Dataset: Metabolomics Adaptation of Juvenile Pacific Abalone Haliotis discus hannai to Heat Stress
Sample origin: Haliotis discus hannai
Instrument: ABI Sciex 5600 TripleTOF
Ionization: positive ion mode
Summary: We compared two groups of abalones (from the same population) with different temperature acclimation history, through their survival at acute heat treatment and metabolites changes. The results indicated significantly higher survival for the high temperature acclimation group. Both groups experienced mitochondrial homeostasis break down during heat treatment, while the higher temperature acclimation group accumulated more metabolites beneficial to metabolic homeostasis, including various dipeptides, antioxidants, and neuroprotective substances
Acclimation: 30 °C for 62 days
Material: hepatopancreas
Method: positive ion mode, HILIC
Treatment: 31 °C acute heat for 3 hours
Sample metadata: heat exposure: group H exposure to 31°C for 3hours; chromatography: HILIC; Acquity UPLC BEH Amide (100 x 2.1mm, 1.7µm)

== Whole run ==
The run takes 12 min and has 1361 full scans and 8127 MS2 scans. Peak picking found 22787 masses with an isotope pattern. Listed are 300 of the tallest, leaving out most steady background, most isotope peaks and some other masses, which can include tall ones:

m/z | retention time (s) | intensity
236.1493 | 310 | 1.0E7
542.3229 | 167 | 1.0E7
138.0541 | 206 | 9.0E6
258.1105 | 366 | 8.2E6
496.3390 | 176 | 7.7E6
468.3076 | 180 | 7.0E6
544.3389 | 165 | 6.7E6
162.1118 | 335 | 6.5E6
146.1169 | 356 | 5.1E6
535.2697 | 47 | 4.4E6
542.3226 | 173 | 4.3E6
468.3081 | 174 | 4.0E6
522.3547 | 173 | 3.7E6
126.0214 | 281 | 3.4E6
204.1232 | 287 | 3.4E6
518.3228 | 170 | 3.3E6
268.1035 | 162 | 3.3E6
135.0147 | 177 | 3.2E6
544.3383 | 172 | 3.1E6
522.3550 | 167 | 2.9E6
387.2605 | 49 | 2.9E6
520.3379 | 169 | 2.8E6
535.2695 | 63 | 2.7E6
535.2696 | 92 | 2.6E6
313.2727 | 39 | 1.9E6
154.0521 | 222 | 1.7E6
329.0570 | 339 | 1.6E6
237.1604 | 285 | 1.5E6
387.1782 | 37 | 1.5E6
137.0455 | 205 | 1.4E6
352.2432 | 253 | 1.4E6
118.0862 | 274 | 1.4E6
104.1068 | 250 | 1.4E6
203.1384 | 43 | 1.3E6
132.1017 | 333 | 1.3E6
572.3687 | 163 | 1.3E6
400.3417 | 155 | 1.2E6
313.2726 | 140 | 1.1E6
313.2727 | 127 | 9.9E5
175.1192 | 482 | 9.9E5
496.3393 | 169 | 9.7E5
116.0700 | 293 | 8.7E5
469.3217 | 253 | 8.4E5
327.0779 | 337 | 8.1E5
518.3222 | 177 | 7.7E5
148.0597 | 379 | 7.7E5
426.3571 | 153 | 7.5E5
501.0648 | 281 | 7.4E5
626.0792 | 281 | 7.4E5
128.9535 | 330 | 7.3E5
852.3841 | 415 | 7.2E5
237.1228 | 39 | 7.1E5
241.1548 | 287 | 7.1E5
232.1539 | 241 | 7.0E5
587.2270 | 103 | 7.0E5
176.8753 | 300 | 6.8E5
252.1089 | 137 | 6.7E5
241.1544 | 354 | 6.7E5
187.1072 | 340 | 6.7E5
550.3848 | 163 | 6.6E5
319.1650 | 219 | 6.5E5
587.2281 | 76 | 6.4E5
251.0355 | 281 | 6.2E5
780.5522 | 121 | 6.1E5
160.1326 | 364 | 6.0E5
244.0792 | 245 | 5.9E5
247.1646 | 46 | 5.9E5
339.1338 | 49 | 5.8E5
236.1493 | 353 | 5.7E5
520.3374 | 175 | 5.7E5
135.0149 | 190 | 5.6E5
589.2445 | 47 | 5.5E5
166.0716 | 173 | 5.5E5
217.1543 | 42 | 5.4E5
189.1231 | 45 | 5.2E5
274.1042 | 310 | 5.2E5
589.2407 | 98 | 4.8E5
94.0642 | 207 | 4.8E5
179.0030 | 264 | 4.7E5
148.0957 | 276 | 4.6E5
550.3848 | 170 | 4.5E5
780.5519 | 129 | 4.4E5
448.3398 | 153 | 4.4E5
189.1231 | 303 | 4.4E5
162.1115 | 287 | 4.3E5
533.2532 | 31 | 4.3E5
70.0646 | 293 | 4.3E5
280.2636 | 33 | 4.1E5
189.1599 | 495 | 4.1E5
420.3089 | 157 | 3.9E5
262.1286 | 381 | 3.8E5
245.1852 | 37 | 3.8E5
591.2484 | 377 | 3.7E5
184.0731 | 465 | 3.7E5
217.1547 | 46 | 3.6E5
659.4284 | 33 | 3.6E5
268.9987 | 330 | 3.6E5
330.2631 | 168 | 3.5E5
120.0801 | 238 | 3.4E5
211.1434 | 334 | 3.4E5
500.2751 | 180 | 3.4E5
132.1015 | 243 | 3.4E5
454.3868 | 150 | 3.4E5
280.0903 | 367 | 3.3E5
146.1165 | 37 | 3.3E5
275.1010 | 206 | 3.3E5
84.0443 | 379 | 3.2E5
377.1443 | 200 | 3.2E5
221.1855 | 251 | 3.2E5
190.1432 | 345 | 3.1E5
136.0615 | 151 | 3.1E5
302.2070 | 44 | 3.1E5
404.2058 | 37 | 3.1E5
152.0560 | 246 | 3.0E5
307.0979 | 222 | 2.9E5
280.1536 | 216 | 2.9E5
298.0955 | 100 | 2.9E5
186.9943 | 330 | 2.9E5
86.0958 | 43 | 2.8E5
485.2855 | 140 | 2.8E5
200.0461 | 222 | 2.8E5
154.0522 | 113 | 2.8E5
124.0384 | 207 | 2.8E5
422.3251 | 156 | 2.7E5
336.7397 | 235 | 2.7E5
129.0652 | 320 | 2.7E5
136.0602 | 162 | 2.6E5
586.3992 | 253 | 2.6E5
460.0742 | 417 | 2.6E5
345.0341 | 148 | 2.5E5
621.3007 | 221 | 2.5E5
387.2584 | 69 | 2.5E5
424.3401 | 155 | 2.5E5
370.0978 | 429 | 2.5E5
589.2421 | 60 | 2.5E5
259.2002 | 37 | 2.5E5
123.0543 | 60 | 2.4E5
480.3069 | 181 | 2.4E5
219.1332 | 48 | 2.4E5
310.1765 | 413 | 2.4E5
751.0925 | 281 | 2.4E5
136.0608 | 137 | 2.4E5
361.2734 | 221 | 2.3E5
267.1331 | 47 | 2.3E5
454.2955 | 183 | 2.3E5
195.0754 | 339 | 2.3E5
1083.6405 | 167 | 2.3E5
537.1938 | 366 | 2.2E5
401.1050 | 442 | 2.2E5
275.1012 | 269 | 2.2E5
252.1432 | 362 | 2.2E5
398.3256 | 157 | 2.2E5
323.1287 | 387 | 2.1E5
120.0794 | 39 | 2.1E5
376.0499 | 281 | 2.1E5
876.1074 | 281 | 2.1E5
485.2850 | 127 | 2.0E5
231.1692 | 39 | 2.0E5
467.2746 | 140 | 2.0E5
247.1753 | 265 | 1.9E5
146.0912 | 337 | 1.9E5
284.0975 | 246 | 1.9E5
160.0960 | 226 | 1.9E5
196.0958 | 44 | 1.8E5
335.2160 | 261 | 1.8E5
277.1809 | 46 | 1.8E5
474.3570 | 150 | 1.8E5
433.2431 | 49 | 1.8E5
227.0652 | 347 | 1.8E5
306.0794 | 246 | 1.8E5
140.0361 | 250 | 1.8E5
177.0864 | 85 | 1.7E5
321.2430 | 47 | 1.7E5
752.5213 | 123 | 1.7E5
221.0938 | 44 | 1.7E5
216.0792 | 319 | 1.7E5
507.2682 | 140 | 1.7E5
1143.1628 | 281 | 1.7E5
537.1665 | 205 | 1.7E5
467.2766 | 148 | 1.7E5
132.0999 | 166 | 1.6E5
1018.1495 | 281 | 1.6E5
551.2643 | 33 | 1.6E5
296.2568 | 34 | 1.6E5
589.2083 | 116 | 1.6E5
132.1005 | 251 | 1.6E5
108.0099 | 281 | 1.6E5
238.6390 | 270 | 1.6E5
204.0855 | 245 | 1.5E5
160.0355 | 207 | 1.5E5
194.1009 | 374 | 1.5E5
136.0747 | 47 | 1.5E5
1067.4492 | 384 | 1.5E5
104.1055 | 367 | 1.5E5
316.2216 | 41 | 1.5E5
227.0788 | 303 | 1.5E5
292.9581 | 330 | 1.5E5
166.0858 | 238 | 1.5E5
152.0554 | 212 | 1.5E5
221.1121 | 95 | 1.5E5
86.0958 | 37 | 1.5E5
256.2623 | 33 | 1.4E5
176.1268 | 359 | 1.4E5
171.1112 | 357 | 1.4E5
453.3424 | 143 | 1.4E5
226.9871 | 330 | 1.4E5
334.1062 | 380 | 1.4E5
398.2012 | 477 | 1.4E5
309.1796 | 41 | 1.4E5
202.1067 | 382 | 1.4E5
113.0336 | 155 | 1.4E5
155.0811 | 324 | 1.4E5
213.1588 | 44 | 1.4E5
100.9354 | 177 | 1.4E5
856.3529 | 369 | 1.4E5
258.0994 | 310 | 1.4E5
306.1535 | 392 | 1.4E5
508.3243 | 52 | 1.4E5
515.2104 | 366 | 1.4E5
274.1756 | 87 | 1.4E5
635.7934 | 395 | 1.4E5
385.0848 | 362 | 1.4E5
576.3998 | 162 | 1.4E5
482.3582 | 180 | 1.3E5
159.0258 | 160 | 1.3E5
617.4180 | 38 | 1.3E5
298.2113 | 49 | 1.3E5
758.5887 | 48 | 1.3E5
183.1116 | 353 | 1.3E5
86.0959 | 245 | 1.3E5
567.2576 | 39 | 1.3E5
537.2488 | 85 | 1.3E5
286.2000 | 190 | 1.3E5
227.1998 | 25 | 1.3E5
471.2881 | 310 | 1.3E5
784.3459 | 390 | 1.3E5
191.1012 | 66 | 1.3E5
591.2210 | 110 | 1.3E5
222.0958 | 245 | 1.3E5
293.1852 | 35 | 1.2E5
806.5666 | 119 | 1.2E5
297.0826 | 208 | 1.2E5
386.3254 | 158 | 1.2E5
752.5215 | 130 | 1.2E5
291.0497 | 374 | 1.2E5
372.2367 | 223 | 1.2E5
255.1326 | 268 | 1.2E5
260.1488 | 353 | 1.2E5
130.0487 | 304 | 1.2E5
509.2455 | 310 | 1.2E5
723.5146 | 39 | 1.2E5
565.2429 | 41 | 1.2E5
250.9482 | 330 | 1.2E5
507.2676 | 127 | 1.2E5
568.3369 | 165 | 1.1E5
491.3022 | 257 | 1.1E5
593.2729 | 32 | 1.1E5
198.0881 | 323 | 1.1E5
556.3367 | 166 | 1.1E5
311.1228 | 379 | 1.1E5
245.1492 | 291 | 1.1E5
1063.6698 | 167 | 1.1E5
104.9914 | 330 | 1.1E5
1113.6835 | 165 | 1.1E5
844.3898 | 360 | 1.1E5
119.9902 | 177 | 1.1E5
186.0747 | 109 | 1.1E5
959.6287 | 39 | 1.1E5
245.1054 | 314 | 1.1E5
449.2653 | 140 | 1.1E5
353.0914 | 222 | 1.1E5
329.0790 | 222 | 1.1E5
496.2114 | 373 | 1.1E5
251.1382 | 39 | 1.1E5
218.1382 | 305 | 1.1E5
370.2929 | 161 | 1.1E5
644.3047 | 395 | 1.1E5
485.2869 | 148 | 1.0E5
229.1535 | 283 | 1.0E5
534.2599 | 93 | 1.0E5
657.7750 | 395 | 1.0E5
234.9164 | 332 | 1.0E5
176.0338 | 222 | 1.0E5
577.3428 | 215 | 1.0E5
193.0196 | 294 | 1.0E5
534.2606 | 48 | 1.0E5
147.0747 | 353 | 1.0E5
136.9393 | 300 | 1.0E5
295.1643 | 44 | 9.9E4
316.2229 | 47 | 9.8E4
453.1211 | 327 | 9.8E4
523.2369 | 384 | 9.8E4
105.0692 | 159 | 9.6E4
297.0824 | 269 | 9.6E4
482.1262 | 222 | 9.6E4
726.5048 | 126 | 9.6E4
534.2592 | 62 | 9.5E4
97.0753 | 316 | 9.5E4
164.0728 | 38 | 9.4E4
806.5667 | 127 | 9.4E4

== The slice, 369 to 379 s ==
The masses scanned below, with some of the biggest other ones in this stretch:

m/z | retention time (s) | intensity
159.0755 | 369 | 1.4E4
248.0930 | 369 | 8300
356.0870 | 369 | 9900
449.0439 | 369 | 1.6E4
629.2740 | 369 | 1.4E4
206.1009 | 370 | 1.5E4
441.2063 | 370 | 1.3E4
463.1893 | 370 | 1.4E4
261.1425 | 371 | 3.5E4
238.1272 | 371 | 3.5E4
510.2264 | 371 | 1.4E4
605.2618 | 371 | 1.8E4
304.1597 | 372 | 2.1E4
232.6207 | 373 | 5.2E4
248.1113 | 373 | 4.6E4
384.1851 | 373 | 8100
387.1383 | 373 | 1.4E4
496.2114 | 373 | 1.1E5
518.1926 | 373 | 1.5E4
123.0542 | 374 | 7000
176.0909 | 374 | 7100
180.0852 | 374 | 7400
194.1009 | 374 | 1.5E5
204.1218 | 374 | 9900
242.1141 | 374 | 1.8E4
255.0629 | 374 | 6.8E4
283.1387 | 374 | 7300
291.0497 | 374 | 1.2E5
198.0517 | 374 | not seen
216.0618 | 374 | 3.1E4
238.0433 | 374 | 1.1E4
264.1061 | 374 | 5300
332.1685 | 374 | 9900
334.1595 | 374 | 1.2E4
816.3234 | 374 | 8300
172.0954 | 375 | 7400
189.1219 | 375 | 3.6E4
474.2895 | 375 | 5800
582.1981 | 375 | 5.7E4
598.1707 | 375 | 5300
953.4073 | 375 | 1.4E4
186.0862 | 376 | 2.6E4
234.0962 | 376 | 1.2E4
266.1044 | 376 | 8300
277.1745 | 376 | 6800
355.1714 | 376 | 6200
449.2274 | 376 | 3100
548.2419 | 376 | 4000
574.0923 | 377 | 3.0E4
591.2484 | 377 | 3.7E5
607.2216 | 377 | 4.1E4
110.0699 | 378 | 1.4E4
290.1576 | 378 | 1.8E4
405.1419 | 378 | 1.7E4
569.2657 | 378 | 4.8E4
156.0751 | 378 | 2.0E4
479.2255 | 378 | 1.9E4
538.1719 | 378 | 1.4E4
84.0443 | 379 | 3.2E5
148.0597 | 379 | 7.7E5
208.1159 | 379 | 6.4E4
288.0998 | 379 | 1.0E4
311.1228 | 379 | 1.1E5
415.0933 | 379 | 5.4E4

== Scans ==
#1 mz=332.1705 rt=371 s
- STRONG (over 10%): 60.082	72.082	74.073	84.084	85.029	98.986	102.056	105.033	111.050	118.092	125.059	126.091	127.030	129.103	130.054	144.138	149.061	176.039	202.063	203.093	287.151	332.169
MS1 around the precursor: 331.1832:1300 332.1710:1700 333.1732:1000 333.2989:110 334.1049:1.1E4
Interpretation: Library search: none. No confident formula. Neutral losses: CH3NO to 287.151. Small ions: 102.056 C4H8NO2+, 74.073 C2H8N3+, 72.082 C4H10N+, 60.082 C3H10N+.

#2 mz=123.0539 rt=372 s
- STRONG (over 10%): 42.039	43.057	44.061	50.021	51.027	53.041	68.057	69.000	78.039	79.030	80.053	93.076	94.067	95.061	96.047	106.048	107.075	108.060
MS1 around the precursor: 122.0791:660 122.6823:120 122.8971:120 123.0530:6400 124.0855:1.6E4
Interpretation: Ion C6H7N2O+, likely [M+H]+ of C6H6N2O; structure open. Much of the strong signal is not assigned to this ion.

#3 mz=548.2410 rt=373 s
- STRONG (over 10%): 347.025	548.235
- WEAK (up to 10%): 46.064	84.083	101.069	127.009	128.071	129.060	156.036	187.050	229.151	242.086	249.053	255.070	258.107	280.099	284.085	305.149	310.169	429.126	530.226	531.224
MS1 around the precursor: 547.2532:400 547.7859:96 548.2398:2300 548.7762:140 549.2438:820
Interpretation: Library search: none. No confident formula. Neutral losses: NH3 to 531.224. Small ions: 84.083 C5H10N+, 46.064 C2H8N+.

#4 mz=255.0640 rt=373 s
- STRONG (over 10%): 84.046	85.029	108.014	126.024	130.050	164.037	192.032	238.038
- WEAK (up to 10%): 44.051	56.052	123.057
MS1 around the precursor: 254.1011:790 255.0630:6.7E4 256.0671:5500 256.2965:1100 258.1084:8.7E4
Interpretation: Likely Glutaurine, NC(CCC(=O)NCCS(=O)(=O)O)C(=O)O (C7H14N2O6S, [M+H]+).
Ranked candidates for C7H14N2O6S [M+H]+: Glutaurine, NC(CCC(=O)NCCS(=O)(=O)O)C(=O)O: 0.76 | 5-amino-5-oxo-2-(2-sulfoethylamino)pentanoic acid, NC(=O)CCC(NCCS(=O)(=O)O)C(=O)O: 0.05 | other: 0.19
Peaks: 238.038 C7H12NO6S+ loss of NH3 | 130.050 C5H8NO3+ | 126.024 C2H8NO3S+ | 123.057 C6H7N2O+ | 108.014 C2H6NO2S+ | 85.029 C4H5O2+ | 84.046 C4H6NO+

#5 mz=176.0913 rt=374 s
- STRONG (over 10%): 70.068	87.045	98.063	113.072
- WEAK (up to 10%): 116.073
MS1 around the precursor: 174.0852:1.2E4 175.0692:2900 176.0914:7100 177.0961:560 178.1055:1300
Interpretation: Tentative composition C7H14NO4+. This spectrum alone may not be enough to confirm it. Much of the strong signal is not assigned to this ion.

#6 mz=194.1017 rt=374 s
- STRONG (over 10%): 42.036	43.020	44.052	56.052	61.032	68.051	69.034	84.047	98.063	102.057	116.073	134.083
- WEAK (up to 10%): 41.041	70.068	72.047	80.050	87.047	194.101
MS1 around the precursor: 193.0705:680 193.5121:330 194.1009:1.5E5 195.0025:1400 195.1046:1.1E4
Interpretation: Tentative composition C7H16NO5+. This spectrum alone may not be enough to confirm it. Much of the strong signal is not assigned to this ion.

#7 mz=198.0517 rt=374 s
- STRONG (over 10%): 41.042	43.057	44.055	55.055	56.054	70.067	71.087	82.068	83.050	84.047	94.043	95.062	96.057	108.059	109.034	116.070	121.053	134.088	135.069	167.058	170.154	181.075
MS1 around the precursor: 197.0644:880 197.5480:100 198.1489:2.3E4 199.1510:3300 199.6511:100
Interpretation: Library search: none. No confident formula. Small ions: 95.062 C5H7N2+, 55.055 C4H7+.

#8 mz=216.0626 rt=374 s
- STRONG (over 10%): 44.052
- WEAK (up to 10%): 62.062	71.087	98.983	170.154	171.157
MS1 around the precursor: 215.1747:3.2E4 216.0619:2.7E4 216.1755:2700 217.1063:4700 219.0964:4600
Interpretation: Tentative composition C5H15NO6P+. This spectrum alone may not be enough to confirm it. Much of the strong signal is not assigned to this ion.

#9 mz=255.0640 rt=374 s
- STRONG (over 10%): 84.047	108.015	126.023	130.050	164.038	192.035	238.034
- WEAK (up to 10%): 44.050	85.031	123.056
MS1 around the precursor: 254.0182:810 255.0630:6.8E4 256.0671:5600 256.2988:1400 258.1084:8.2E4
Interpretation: Ion formula C7H15N2O6S+; adduct and structure open.

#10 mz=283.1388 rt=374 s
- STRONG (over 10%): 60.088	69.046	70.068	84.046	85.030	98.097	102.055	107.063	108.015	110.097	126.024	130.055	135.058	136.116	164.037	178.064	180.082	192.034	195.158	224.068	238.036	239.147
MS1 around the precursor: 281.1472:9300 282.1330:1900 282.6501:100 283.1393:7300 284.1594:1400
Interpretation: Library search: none. No confident formula. Neutral losses: C3H9N to 224.068. Small ions: 110.097 C7H12N+, 102.055 C4H8NO2+, 98.097 C6H12N+, 85.030 C4H5O2+, 84.046 C4H6NO+, 69.046 C3H5N2+.

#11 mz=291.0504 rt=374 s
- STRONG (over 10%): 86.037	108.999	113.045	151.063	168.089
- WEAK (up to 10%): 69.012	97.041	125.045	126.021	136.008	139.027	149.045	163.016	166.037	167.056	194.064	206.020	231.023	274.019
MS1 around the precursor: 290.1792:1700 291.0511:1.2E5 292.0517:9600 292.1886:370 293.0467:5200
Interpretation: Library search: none. Candidate ion formulas, none certain: C8H17N2NaO4PS+, score 0.40.

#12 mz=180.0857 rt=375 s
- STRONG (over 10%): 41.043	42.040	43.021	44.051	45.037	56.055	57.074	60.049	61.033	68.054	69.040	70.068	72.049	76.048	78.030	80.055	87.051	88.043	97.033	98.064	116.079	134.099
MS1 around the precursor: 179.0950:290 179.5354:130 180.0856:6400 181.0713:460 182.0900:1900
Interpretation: Tentative composition C6H14NO5+. This spectrum alone may not be enough to confirm it. Much of the strong signal is not assigned to this ion.

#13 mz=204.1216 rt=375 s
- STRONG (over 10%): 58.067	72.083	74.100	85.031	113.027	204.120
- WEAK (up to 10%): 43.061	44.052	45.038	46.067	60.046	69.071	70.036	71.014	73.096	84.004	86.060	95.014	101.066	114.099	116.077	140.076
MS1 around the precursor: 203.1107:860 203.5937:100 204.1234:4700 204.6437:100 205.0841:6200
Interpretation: Tentative composition C9H18NO4+.
Peaks: 95.014 C5H3O2+ | 86.060 C4H8NO+ | 72.083 C4H10N+ | 71.014 C3H3O2+ | 69.071 C5H9+ | 60.046 C2H6NO+ | 58.067 C3H8N+ | 46.067 C2H8N+

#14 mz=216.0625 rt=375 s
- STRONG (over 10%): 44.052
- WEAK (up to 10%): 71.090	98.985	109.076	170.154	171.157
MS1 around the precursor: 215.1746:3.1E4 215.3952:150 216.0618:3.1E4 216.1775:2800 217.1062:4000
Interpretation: Tentative composition C5H15NO6P+. This spectrum alone may not be enough to confirm it. Much of the strong signal is not assigned to this ion.

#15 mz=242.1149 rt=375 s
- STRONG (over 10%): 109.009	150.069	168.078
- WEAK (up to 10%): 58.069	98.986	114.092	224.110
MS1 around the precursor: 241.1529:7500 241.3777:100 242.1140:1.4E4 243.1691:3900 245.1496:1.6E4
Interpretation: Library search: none. Candidate ion formulas, none certain: C8H21NO5P+, score 0.21.

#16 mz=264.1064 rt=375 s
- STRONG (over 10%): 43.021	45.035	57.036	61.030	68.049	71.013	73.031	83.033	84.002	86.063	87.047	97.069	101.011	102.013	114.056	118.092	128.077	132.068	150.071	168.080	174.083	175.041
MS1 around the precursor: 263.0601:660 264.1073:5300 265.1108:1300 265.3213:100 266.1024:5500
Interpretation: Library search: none. No confident formula. Neutral losses: C5H8O4 to 132.068, C8H13NO5 to 61.030. Small ions: 114.056 C5H8NO2+, 71.013 C3H3O2+, 61.030 C2H5O2+, 45.035 C2H5O+.

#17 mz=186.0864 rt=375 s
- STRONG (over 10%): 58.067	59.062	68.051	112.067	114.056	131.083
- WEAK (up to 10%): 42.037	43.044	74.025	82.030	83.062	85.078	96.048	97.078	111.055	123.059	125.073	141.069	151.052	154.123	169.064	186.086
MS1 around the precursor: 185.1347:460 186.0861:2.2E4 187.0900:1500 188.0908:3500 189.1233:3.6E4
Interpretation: Ion C7H12N3O3+, likely [M+H]+ of C7H11N3O3; structure open.
Peaks: 169.064 C7H9N2O3+ loss of NH3 | 131.083 C5H11N2O2+ loss of C2HNO | 125.073 C6H9N2O+ loss of CH3NO2 | 114.056 C5H8NO2+ loss of C2H4N2O | 111.055 C5H7N2O+ loss of C2H5NO2 | 83.062 C4H7N2+ | 82.030 C4H4NO+ | 74.025 C2H4NO2+ | 68.051 C4H6N+ | 59.062 C2H7N2+ | 58.067 C3H8N+

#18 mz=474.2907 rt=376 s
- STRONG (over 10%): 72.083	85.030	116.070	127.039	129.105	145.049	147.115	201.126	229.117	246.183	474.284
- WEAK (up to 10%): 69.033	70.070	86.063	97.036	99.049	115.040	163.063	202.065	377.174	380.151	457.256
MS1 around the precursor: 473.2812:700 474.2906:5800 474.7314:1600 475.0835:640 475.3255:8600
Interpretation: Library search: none. No confident formula. Small ions: 85.030 C4H5O2+, 72.083 C4H10N+.

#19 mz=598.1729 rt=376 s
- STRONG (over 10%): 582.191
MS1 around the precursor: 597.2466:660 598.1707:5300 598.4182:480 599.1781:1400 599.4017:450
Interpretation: Ion formula C21H37KNO16+; adduct and structure open. Another ion of the same compound would help confirm this. Much of the strong signal is not assigned to this ion.

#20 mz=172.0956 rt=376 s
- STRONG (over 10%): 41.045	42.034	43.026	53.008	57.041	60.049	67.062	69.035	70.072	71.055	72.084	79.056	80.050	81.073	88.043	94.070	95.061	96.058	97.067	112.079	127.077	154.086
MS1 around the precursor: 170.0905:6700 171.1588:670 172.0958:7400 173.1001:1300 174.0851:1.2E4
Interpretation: Tentative composition C8H14NO3+. Much of the strong signal is not assigned to this ion.

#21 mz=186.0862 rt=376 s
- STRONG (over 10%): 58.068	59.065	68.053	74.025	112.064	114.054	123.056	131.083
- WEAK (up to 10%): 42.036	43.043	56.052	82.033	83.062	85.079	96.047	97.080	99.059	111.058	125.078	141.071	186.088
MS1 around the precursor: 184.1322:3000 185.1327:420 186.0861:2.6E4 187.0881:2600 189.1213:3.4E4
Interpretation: Ion C7H12N3O3+, likely [M+H]+ of C7H11N3O3; structure open. Much of the strong signal is not assigned to this ion.

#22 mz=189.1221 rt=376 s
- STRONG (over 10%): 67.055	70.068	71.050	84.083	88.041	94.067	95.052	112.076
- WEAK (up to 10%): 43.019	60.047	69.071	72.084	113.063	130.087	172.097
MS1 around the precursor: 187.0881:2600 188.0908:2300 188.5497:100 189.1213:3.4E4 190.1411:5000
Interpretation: Ion formula C8H17N2O3+; adduct and structure open.
Peaks: 172.097 C8H14NO3+ loss of NH3 | 130.087 C6H12NO2+ loss of C2H5NO | 112.076 C6H10NO+ loss of C2H7NO2 | 94.067 C6H8N+ | 88.041 C3H6NO2+ | 84.083 C5H10N+ | 71.050 C4H7O+ | 67.055 C5H7+ | 43.019 C2H3O+

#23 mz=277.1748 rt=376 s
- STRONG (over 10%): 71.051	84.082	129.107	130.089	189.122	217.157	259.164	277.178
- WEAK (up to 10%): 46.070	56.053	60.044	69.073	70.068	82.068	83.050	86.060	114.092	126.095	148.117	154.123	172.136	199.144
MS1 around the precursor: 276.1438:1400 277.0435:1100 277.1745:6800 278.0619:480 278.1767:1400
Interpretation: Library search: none. Candidate ion formulas, none certain: C12H25N2O5+, score 0.89. The first would be C12H24N2O5 as [M+H]+. Under C12H25N2O5+: assigned product ions: 217.157 C10H21N2O3+, 172.136 C9H18NO2+, 154.123 C9H16NO+, 130.089 C6H12NO2+, 114.092 C6H12NO+, 86.060 C4H8NO+, 84.082 C5H10N+, 83.050 C5H7O+, 71.051 C4H7O+, 60.044 C2H6NO+. Neutral losses: C2H4O2 to 217.157.

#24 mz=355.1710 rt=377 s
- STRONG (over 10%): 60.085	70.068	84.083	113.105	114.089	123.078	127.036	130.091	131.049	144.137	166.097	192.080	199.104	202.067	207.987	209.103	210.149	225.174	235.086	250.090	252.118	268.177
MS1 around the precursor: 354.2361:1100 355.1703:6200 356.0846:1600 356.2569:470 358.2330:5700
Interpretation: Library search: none. No confident formula. Small ions: 84.083 C5H10N+.

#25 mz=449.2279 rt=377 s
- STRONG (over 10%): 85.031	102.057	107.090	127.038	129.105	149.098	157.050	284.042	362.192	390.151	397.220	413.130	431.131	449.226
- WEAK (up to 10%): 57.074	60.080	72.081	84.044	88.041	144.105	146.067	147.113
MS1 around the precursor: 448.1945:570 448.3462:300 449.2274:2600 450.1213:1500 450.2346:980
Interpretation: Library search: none. No confident formula. Small ions: 147.113 C6H15N2O2+, 88.041 C3H6NO2+, 72.081 C4H10N+, 60.080 C3H10N+.

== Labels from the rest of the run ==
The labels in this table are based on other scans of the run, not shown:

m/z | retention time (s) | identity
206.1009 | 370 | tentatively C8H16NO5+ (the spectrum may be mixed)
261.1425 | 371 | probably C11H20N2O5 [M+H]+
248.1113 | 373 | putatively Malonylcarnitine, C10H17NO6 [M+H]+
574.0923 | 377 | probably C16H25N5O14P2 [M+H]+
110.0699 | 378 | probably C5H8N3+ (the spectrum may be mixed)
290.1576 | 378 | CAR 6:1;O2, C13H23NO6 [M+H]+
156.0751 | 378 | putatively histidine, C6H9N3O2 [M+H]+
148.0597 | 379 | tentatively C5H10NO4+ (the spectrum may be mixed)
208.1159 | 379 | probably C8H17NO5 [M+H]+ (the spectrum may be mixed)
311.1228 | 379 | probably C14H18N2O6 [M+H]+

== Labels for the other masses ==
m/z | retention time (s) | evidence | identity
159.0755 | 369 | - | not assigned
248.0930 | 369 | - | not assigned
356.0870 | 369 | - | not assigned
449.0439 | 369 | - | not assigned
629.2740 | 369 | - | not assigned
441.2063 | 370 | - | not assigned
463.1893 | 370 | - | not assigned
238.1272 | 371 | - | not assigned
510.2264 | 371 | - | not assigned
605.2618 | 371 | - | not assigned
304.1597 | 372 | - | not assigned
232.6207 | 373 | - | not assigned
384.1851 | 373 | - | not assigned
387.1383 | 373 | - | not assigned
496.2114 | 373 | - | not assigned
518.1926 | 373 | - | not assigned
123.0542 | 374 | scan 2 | probably C6H6N2O [M+H]+ (the spectrum may be mixed)
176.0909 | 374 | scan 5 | tentatively C7H14NO4+ (the spectrum may be mixed)
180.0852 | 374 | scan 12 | tentatively C6H14NO5+ (the spectrum may be mixed)
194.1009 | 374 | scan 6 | tentatively C7H16NO5+ (the spectrum may be mixed)
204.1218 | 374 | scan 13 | tentatively C9H18NO4+
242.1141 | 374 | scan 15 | not assigned
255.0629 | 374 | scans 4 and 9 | likely Glutaurine, C7H14N2O6S [M+H]+
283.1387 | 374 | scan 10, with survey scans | probably an isotope peak of 281.1453
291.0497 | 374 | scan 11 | not assigned
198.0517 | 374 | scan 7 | not assigned
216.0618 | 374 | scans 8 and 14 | tentatively C5H15NO6P+ (the spectrum may be mixed)
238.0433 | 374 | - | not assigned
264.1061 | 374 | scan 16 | not assigned
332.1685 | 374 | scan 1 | not assigned
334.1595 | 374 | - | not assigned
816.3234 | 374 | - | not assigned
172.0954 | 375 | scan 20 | tentatively C8H14NO3+ (the spectrum may be mixed)
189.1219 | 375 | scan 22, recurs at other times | C8H17N2O3+ (perhaps background, or a peak's tail)
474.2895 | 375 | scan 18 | not assigned
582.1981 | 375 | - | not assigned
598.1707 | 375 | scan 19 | probably C21H37KNO16+ (the spectrum may be mixed)
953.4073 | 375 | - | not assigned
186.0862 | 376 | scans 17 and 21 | probably C7H11N3O3 [M+H]+
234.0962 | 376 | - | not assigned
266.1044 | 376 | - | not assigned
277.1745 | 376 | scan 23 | not assigned
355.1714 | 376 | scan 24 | not assigned
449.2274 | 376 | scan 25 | not assigned
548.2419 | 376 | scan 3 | not assigned
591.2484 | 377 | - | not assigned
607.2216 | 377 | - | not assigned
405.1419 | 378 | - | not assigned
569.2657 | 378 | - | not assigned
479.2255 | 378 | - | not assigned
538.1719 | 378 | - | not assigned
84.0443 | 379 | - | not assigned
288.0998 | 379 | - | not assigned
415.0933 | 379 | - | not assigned